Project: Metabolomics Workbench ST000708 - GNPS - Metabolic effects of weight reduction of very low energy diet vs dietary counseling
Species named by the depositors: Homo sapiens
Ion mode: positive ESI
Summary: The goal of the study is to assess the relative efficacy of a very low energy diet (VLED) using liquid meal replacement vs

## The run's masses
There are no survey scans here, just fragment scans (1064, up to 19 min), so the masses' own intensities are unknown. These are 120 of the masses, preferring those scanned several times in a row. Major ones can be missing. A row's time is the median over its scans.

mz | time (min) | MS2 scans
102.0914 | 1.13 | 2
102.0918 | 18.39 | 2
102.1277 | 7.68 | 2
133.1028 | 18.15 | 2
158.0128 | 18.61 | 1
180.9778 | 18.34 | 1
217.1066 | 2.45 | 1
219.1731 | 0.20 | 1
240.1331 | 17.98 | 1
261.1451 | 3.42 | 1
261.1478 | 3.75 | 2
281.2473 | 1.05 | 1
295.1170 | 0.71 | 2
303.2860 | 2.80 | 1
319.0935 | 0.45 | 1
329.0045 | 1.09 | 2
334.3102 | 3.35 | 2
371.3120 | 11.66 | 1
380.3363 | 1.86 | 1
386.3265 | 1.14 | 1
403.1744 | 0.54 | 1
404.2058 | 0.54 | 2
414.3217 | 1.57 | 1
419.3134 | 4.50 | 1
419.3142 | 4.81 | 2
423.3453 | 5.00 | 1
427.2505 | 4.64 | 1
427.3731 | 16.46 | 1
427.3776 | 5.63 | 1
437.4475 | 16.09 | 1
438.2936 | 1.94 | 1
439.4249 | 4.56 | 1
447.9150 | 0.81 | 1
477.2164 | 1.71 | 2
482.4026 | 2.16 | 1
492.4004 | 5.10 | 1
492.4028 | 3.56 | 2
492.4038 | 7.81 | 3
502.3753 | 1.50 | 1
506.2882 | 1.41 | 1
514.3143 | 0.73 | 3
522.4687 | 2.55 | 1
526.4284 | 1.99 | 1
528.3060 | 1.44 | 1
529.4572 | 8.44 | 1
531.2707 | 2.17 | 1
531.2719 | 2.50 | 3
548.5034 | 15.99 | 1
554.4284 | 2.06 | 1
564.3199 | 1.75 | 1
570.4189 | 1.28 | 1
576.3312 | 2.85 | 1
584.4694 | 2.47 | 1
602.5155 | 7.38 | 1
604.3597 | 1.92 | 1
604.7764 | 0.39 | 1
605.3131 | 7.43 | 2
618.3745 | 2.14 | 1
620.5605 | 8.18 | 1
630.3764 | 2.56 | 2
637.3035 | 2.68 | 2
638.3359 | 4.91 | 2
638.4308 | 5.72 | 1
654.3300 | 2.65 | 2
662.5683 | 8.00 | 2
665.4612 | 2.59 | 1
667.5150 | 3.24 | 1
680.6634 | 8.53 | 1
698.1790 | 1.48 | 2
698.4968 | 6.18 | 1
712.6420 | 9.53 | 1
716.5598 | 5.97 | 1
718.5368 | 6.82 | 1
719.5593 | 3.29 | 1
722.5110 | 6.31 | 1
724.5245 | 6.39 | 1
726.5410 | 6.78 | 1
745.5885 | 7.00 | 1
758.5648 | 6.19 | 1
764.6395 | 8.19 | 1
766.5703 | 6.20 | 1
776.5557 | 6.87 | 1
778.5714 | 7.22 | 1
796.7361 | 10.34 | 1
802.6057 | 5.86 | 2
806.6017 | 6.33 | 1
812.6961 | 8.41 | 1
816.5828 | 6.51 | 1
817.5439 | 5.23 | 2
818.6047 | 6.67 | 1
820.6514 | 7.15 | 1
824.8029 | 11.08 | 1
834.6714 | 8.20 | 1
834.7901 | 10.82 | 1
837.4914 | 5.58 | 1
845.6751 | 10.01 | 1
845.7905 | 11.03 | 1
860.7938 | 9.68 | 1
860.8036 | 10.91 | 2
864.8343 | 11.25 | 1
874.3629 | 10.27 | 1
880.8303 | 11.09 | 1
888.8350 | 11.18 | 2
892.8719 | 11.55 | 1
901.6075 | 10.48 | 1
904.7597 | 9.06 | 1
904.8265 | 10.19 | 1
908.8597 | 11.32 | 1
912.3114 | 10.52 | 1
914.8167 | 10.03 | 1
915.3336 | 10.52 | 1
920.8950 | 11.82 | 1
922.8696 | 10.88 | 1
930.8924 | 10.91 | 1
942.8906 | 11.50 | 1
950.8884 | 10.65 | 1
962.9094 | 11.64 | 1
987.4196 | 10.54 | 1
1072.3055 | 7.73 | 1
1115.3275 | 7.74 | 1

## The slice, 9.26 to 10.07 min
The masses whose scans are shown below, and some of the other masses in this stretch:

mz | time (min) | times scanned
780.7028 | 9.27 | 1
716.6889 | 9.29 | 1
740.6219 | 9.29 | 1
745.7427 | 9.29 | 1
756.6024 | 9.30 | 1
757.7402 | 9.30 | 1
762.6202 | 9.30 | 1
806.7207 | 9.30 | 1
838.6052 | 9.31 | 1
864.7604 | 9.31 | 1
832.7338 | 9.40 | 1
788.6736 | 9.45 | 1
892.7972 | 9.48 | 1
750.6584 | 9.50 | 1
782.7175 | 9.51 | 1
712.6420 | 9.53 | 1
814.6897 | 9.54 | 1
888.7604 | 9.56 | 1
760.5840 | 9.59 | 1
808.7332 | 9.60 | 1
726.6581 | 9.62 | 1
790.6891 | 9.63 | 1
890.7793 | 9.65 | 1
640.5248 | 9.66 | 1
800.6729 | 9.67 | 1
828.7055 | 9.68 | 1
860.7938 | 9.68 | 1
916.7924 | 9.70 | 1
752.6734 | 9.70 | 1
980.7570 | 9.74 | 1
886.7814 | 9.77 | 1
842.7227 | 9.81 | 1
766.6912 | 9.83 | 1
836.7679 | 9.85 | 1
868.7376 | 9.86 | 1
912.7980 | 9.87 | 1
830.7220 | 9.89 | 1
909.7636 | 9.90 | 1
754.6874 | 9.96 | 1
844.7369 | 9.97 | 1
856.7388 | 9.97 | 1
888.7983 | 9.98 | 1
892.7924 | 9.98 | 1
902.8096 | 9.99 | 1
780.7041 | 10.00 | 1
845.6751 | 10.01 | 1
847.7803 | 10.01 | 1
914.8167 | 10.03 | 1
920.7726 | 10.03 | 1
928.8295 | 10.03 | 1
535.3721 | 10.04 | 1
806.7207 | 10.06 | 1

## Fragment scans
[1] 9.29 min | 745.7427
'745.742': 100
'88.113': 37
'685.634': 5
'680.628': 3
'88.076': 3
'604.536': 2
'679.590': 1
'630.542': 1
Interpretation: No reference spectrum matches. No formula scored well. Low-mass fragments fit 88.113 C5H14N+, 88.076 C4H10NO+.

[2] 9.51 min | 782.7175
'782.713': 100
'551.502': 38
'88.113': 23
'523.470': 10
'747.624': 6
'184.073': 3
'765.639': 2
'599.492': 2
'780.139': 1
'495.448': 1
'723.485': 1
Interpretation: Composition C48H96NO6+; not identified further. (p = 0.99). Class: Glycerolipids.
Assigned peaks:
  523.470 C33H63O4+
  551.502 C35H67O4+
  782.713 C48H96NO6+ precursor

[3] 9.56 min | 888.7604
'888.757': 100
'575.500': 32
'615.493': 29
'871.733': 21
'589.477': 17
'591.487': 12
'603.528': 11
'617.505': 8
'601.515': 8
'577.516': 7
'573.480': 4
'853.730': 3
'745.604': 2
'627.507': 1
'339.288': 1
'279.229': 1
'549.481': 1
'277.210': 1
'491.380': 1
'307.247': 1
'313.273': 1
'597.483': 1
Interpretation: Composition C55H102NO7+; not identified further. (p = 1.00). Class: Glycerolipids.
Assigned peaks:
  339.288 C21H39O3+
  575.500 C37H67O4+
  577.516 C37H69O4+
  591.487 C36H65NO5+•
  601.515 C39H69O4+
  615.493 C39H67O5+
  617.505 C38H67NO5+•
  853.730 C55H97O6+ loss of H2O + NH3
  871.733 C55H99O7+ loss of NH3
  888.757 C55H102NO7+ precursor

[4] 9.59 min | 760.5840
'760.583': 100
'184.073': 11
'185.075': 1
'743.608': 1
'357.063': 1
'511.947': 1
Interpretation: Level 3: PC 34:1 | C42H82NO8P | [M+H]+.
Assigned peaks:
  184.073 C5H15NO4P+
  760.583 C42H83NO8P+ precursor

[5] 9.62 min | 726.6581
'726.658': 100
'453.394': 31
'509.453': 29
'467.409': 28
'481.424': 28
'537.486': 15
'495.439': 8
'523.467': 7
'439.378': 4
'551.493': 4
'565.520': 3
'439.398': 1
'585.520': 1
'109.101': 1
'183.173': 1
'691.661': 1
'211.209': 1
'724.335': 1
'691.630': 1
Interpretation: [M+NH4]+ of TG 41:0, C44H84O6 (rule-based lipid annotation). Sum composition; the individual chains are not resolved.
Assigned peaks:
  439.378 C27H51O4+
  453.394 C28H53O4+
  467.409 C29H55O4+
  481.424 C30H57O4+
  495.439 C31H59O4+
  509.453 C32H61O4+
  537.486 C34H65O4+
  565.520 C36H69O4+
  726.658 C44H88NO6+ precursor

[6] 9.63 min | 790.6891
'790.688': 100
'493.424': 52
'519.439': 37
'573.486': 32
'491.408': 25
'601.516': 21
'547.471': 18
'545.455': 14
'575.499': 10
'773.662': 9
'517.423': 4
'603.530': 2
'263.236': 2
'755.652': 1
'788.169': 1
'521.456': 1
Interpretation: Level 3: TG 46:3 | C49H88O6 | [M+NH4]+. Sum composition; the individual chains are not resolved.
Assigned peaks:
  263.236 C18H31O+
  491.408 C31H55O4+
  493.424 C31H57O4+
  517.423 C33H57O4+
  519.439 C33H59O4+
  545.455 C35H61O4+
  547.471 C35H63O4+
  573.486 C37H65O4+
  575.499 C37H67O4+
  601.516 C39H69O4+
  603.530 C39H71O4+
  773.662 C49H89O6+ loss of NH3
  790.688 C49H92NO6+ precursor

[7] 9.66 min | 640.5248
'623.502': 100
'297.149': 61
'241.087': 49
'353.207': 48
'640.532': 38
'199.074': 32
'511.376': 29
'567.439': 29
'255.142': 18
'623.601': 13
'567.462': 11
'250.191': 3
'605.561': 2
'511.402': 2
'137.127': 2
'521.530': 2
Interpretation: Likely formula C41H66O4 ([M+NH4]+, ion C41H70NO4+). (p = 0.96).
Assigned peaks:
  241.087 C15H13O3+
  297.149 C19H21O3+
  511.376 C33H51O4+
  567.439 C37H59O4+ loss of C4H11N
  567.462 C37H61NO3+•
  623.502 C41H67O4+ loss of NH3
  640.532 C41H70NO4+ precursor

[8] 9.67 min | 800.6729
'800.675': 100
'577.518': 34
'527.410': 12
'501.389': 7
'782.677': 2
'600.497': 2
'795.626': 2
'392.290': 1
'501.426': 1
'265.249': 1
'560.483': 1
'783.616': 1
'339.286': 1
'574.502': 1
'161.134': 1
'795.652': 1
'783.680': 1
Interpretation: Composition C48H91NNaO6+; not identified further. Another ion of the same compound would help confirm this. (p = 0.94).
Assigned peaks:
  501.389 C30H54NaO4+
  600.497 C36H67NNaO4+
  800.675 C48H91NNaO6+ precursor

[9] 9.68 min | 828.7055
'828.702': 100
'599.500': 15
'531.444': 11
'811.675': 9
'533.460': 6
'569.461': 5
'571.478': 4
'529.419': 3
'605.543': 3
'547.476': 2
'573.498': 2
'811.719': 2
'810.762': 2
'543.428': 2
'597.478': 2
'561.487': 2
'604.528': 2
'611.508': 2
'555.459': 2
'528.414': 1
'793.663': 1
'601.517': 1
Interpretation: Composition C52H94NO6+; not identified further. (p = 0.95). Class: Glycerolipids.
Assigned peaks:
  531.444 C34H59O4+
  543.428 C34H57NO4+•
  555.459 C33H63O6+
  561.487 C36H65O4+
  597.478 C38H63NO4+•
  599.500 C39H67O4+
  601.517 C39H69O4+
  604.528 C38H70NO4+
  811.675 C52H91O6+ loss of NH3
  828.702 C52H94NO6+ precursor

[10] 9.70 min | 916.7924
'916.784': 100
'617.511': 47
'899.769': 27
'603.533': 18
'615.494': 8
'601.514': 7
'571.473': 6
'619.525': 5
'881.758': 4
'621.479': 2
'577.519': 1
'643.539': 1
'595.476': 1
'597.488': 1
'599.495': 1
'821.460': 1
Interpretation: Level 3: C57H102O7 | [M+NH4]+ | TG 54:4;O or isomer. (triacylglycerol).
Assigned peaks:
  601.514 C39H69O4+
  603.533 C39H71O4+
  617.511 C39H69O5+
  619.525 C39H71O5+
  899.769 C57H103O7+ loss of NH3

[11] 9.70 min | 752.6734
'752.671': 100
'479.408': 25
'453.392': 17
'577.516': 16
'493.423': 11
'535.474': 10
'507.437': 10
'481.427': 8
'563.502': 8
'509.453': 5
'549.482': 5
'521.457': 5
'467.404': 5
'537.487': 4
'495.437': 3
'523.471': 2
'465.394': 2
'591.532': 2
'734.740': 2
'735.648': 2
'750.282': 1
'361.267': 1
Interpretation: [M+NH4]+ of TG 43:1, C46H86O6 (rule-based lipid annotation).
Assigned peaks:
  453.392 C28H53O4+
  465.394 C29H53O4+
  479.408 C30H55O4+
  481.427 C30H57O4+
  493.423 C31H57O4+
  495.437 C31H59O4+
  507.437 C32H59O4+
  509.453 C32H61O4+
  521.457 C33H61O4+
  523.471 C33H63O4+
  535.474 C34H63O4+
  537.487 C34H65O4+
  563.502 C36H67O4+
  577.516 C37H69O4+
  591.532 C38H71O4+
  735.648 C46H87O6+ loss of NH3
  752.671 C46H90NO6+ precursor

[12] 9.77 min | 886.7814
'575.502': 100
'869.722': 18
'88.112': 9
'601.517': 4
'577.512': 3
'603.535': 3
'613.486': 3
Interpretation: triacylglycerol; TG 53:4; C56H100O6; [M+NH4]+.
Assigned peaks:
  88.112 C5H14N+
  575.502 C37H67O4+

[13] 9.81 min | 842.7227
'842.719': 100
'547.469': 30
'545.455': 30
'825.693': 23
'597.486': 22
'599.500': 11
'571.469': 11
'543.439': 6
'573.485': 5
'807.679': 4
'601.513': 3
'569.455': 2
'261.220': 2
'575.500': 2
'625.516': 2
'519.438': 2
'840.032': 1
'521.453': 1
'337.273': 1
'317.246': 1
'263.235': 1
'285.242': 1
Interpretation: [M+NH4]+ of TG 50:5, C53H92O6 (rule-based lipid annotation). Only the total of carbons and double bonds is known.
Assigned peaks:
  261.220 C18H29O+
  519.438 C33H59O4+
  521.453 C33H61O4+
  543.439 C35H59O4+
  545.455 C35H61O4+
  547.469 C35H63O4+
  569.455 C37H61O4+
  571.469 C37H63O4+
  573.485 C37H65O4+
  575.500 C37H67O4+
  597.486 C39H65O4+
  599.500 C39H67O4+
  625.516 C41H69O4+
  807.679 C53H91O5+ loss of H2O + NH3
  825.693 C53H93O6+ loss of NH3
  842.719 C53H96NO6+ precursor

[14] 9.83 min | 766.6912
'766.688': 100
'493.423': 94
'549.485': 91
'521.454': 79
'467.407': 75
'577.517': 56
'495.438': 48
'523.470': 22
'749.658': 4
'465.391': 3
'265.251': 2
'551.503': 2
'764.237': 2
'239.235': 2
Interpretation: [M+NH4]+ of TG 44:1, C47H88O6 (rule-based lipid annotation). Only the total of carbons and double bonds is known.
Assigned peaks:
  467.407 C29H55O4+
  493.423 C31H57O4+
  495.438 C31H59O4+
  521.454 C33H61O4+
  523.470 C33H63O4+
  549.485 C35H65O4+
  577.517 C37H69O4+
  766.688 C47H92NO6+ precursor

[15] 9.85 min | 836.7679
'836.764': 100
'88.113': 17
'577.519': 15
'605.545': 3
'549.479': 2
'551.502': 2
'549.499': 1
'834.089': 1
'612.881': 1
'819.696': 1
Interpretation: Composition C52H102NO6+; not identified further. (p = 0.99). Class: Glycerolipids.
Assigned peaks:
  551.502 C35H67O4+
  577.519 C37H69O4+
  836.764 C52H102NO6+ precursor

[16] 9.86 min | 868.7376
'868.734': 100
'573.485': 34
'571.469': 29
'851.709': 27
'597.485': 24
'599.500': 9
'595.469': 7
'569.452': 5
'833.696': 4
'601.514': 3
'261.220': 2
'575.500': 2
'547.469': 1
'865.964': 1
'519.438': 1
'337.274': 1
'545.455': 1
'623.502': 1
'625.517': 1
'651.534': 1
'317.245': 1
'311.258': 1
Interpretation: triacylglycerol; TG 52:6; C55H94O6; [M+NH4]+.
Assigned peaks:
  261.220 C18H29O+
  547.469 C35H63O4+
  569.452 C37H61O4+
  571.469 C37H63O4+
  573.485 C37H65O4+
  575.500 C37H67O4+
  595.469 C39H63O4+
  597.485 C39H65O4+
  599.500 C39H67O4+
  601.514 C39H69O4+
  833.696 C55H93O5+ loss of H2O + NH3
  851.709 C55H95O6+ loss of NH3
  868.734 C55H98NO6+ precursor

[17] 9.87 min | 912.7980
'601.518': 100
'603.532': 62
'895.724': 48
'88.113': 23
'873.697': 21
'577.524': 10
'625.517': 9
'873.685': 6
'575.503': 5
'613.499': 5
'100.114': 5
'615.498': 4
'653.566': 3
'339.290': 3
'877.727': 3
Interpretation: Composition C58H106NO6+; not identified further. (p = 0.98). Class: Glycerolipids.
Assigned peaks:
  575.503 C37H67O4+
  577.524 C40H67NO+•
  601.518 C39H69O4+
  603.532 C39H71O4+
  615.498 C39H67O5+
  625.517 C41H69O4+

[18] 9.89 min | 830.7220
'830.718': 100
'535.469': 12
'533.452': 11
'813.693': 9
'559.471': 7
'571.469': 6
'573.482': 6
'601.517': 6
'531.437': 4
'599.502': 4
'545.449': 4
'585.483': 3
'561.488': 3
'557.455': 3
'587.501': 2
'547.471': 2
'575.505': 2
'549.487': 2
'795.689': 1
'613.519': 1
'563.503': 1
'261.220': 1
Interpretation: Level 3: TG 49:4 | C52H92O6 | [M+NH4]+. Only the total of carbons and double bonds is known.
Assigned peaks:
  261.220 C18H29O+
  531.437 C34H59O4+
  533.452 C34H61O4+
  535.469 C34H63O4+
  547.471 C35H63O4+
  549.487 C35H65O4+
  557.455 C36H61O4+
  559.471 C36H63O4+
  561.488 C36H65O4+
  563.503 C36H67O4+
  571.469 C37H63O4+
  575.505 C37H67O4+
  585.483 C38H65O4+
  587.501 C38H67O4+
  599.502 C39H67O4+
  601.517 C39H69O4+
  613.519 C40H69O4+
  795.689 C52H91O5+ loss of H2O + NH3
  813.693 C52H93O6+ loss of NH3
  830.718 C52H96NO6+ precursor

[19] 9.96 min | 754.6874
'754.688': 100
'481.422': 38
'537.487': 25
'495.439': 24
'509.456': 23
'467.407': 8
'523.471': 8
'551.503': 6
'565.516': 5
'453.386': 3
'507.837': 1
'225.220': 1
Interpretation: triacylglycerol; TG 43:0; C46H88O6; [M+NH4]+. Sum composition; the individual chains are not resolved.
Assigned peaks:
  467.407 C29H55O4+
  481.422 C30H57O4+
  495.439 C31H59O4+
  509.456 C32H61O4+
  523.471 C33H63O4+
  537.487 C34H65O4+
  551.503 C35H67O4+
  565.516 C36H69O4+
  754.688 C46H92NO6+ precursor

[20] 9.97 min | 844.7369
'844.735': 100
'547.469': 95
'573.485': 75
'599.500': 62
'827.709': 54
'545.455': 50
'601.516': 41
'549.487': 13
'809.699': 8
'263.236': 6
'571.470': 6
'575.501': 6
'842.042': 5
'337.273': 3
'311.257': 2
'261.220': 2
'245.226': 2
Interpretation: [M+NH4]+ of TG 50:4, C53H94O6 (rule-based lipid annotation). Sum composition; the individual chains are not resolved.
Assigned peaks:
  263.236 C18H31O+
  545.455 C35H61O4+
  547.469 C35H63O4+
  549.487 C35H65O4+
  571.470 C37H63O4+
  573.485 C37H65O4+
  575.501 C37H67O4+
  599.500 C39H67O4+
  601.516 C39H69O4+
  809.699 C53H93O5+ loss of H2O + NH3
  827.709 C53H95O6+ loss of NH3
  844.735 C53H98NO6+ precursor

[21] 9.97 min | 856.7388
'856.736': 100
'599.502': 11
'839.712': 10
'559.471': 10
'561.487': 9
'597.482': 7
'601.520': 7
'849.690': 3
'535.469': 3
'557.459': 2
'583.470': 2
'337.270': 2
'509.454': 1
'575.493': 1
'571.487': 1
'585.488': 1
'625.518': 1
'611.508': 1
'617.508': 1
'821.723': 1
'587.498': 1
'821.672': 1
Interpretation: Lipid: TG 51:5 (C54H94O6, [M+NH4]+). Sum composition; the individual chains are not resolved.
Assigned peaks:
  509.454 C32H61O4+
  535.469 C34H63O4+
  557.459 C36H61O4+
  559.471 C36H63O4+
  561.487 C36H65O4+
  575.493 C36H65NO4+•
  583.470 C38H63O4+
  585.488 C38H65O4+
  599.502 C39H67O4+
  601.520 C39H69O4+
  625.518 C41H69O4+
  839.712 C54H95O6+ loss of NH3
  856.736 C54H98NO6+ precursor

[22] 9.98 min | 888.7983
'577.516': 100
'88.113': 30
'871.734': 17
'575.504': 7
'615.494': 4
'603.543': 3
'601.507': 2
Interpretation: Composition C56H106NO6+; not identified further. (p = 0.91).
Assigned peaks:
  575.504 C37H67O4+
  577.516 C37H69O4+

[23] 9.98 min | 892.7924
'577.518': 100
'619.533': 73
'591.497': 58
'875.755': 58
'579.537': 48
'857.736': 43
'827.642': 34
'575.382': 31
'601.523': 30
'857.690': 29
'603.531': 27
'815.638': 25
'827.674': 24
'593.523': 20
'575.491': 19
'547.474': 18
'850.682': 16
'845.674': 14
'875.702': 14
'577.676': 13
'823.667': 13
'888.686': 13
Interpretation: Best ion formula, uncertain: C55H106NO7+.

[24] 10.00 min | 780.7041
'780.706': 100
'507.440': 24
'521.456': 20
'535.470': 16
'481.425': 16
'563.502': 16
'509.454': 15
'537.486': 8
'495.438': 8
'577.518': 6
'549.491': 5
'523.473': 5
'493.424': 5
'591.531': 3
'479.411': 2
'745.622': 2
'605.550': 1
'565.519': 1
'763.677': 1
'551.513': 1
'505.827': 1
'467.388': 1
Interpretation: [M+NH4]+ of TG 45:1, C48H90O6 (rule-based lipid annotation). Sum composition; the individual chains are not resolved.
Assigned peaks:
  479.411 C30H55O4+
  481.425 C30H57O4+
  493.424 C31H57O4+
  495.438 C31H59O4+
  507.440 C32H59O4+
  509.454 C32H61O4+
  521.456 C33H61O4+
  523.473 C33H63O4+
  535.470 C34H63O4+
  537.486 C34H65O4+
  563.502 C36H67O4+
  565.519 C36H69O4+
  577.518 C37H69O4+
  591.531 C38H71O4+
  605.550 C39H73O4+
  763.677 C48H91O6+ loss of NH3
  780.706 C48H94NO6+ precursor

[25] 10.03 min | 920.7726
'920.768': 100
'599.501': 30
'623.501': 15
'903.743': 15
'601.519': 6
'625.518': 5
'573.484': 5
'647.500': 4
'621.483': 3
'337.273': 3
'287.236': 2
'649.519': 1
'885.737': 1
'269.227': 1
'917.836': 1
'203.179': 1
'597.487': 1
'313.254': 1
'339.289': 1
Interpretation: [M+NH4]+ of TG 56:8, C59H98O6 (rule-based lipid annotation). Sum composition; the individual chains are not resolved.
Assigned peaks:
  269.227 C20H29+
  287.236 C20H31O+
  337.273 C21H37O3+
  573.484 C37H65O4+
  599.501 C39H67O4+
  601.519 C39H69O4+
  621.483 C41H65O4+
  623.501 C41H67O4+
  625.518 C41H69O4+
  647.500 C43H67O4+
  649.519 C43H69O4+
  885.737 C59H97O5+ loss of H2O + NH3
  903.743 C59H99O6+ loss of NH3
  920.768 C59H102NO6+ precursor

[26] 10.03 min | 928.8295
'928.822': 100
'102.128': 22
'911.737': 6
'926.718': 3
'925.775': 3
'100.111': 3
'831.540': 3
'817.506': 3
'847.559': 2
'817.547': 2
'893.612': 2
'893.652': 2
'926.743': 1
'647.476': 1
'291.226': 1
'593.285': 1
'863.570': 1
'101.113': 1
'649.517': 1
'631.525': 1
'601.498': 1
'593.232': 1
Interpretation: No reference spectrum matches. No formula scored well. Low-mass fragments fit 102.128 C6H16N+, 100.111 C6H14N+.

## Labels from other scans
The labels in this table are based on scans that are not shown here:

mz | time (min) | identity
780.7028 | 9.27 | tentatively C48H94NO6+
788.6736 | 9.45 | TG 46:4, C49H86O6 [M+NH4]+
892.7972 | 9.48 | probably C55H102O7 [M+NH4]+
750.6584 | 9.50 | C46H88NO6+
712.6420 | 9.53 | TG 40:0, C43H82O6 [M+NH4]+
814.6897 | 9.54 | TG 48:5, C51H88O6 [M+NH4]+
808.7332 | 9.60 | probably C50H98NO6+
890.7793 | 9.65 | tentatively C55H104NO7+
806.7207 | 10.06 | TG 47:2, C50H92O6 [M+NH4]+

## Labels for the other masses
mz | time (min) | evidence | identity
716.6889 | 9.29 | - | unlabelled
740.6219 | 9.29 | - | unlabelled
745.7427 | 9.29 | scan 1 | unlabelled
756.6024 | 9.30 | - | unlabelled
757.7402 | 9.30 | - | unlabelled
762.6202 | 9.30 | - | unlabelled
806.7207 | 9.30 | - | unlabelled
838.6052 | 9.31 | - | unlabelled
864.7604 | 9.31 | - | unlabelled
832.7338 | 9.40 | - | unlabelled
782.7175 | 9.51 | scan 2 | C48H96NO6+
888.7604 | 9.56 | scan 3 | C55H102NO7+
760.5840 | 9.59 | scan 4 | PC 34:1, C42H82NO8P [M+H]+
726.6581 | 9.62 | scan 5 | TG 41:0, C44H84O6 [M+NH4]+
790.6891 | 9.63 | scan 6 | TG 46:3, C49H88O6 [M+NH4]+
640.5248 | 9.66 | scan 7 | probably C41H66O4 [M+NH4]+
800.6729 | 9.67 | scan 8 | probably C48H91NNaO6+
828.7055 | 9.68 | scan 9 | C52H94NO6+
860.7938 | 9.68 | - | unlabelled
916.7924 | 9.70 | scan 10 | tentatively TG 54:4;O or an isomer, C57H102O7 [M+NH4]+
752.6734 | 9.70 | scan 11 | TG 43:1, C46H86O6 [M+NH4]+
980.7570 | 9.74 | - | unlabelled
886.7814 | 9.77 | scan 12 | TG 53:4, C56H100O6 [M+NH4]+
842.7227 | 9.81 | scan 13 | TG 50:5, C53H92O6 [M+NH4]+
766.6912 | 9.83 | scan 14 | TG 44:1, C47H88O6 [M+NH4]+
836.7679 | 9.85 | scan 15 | C52H102NO6+
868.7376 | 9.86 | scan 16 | TG 52:6, C55H94O6 [M+NH4]+
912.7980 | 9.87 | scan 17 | C58H106NO6+
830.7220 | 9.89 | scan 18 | TG 49:4, C52H92O6 [M+NH4]+
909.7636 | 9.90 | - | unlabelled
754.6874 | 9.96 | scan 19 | TG 43:0, C46H88O6 [M+NH4]+
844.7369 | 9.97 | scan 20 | TG 50:4, C53H94O6 [M+NH4]+
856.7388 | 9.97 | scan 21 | TG 51:5, C54H94O6 [M+NH4]+
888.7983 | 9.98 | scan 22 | C56H106NO6+
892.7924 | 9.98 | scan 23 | tentatively C55H106NO7+
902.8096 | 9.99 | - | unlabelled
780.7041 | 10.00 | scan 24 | TG 45:1, C48H90O6 [M+NH4]+
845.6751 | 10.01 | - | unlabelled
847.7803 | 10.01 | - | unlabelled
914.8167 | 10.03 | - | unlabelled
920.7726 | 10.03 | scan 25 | TG 56:8, C59H98O6 [M+NH4]+
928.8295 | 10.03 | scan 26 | unlabelled
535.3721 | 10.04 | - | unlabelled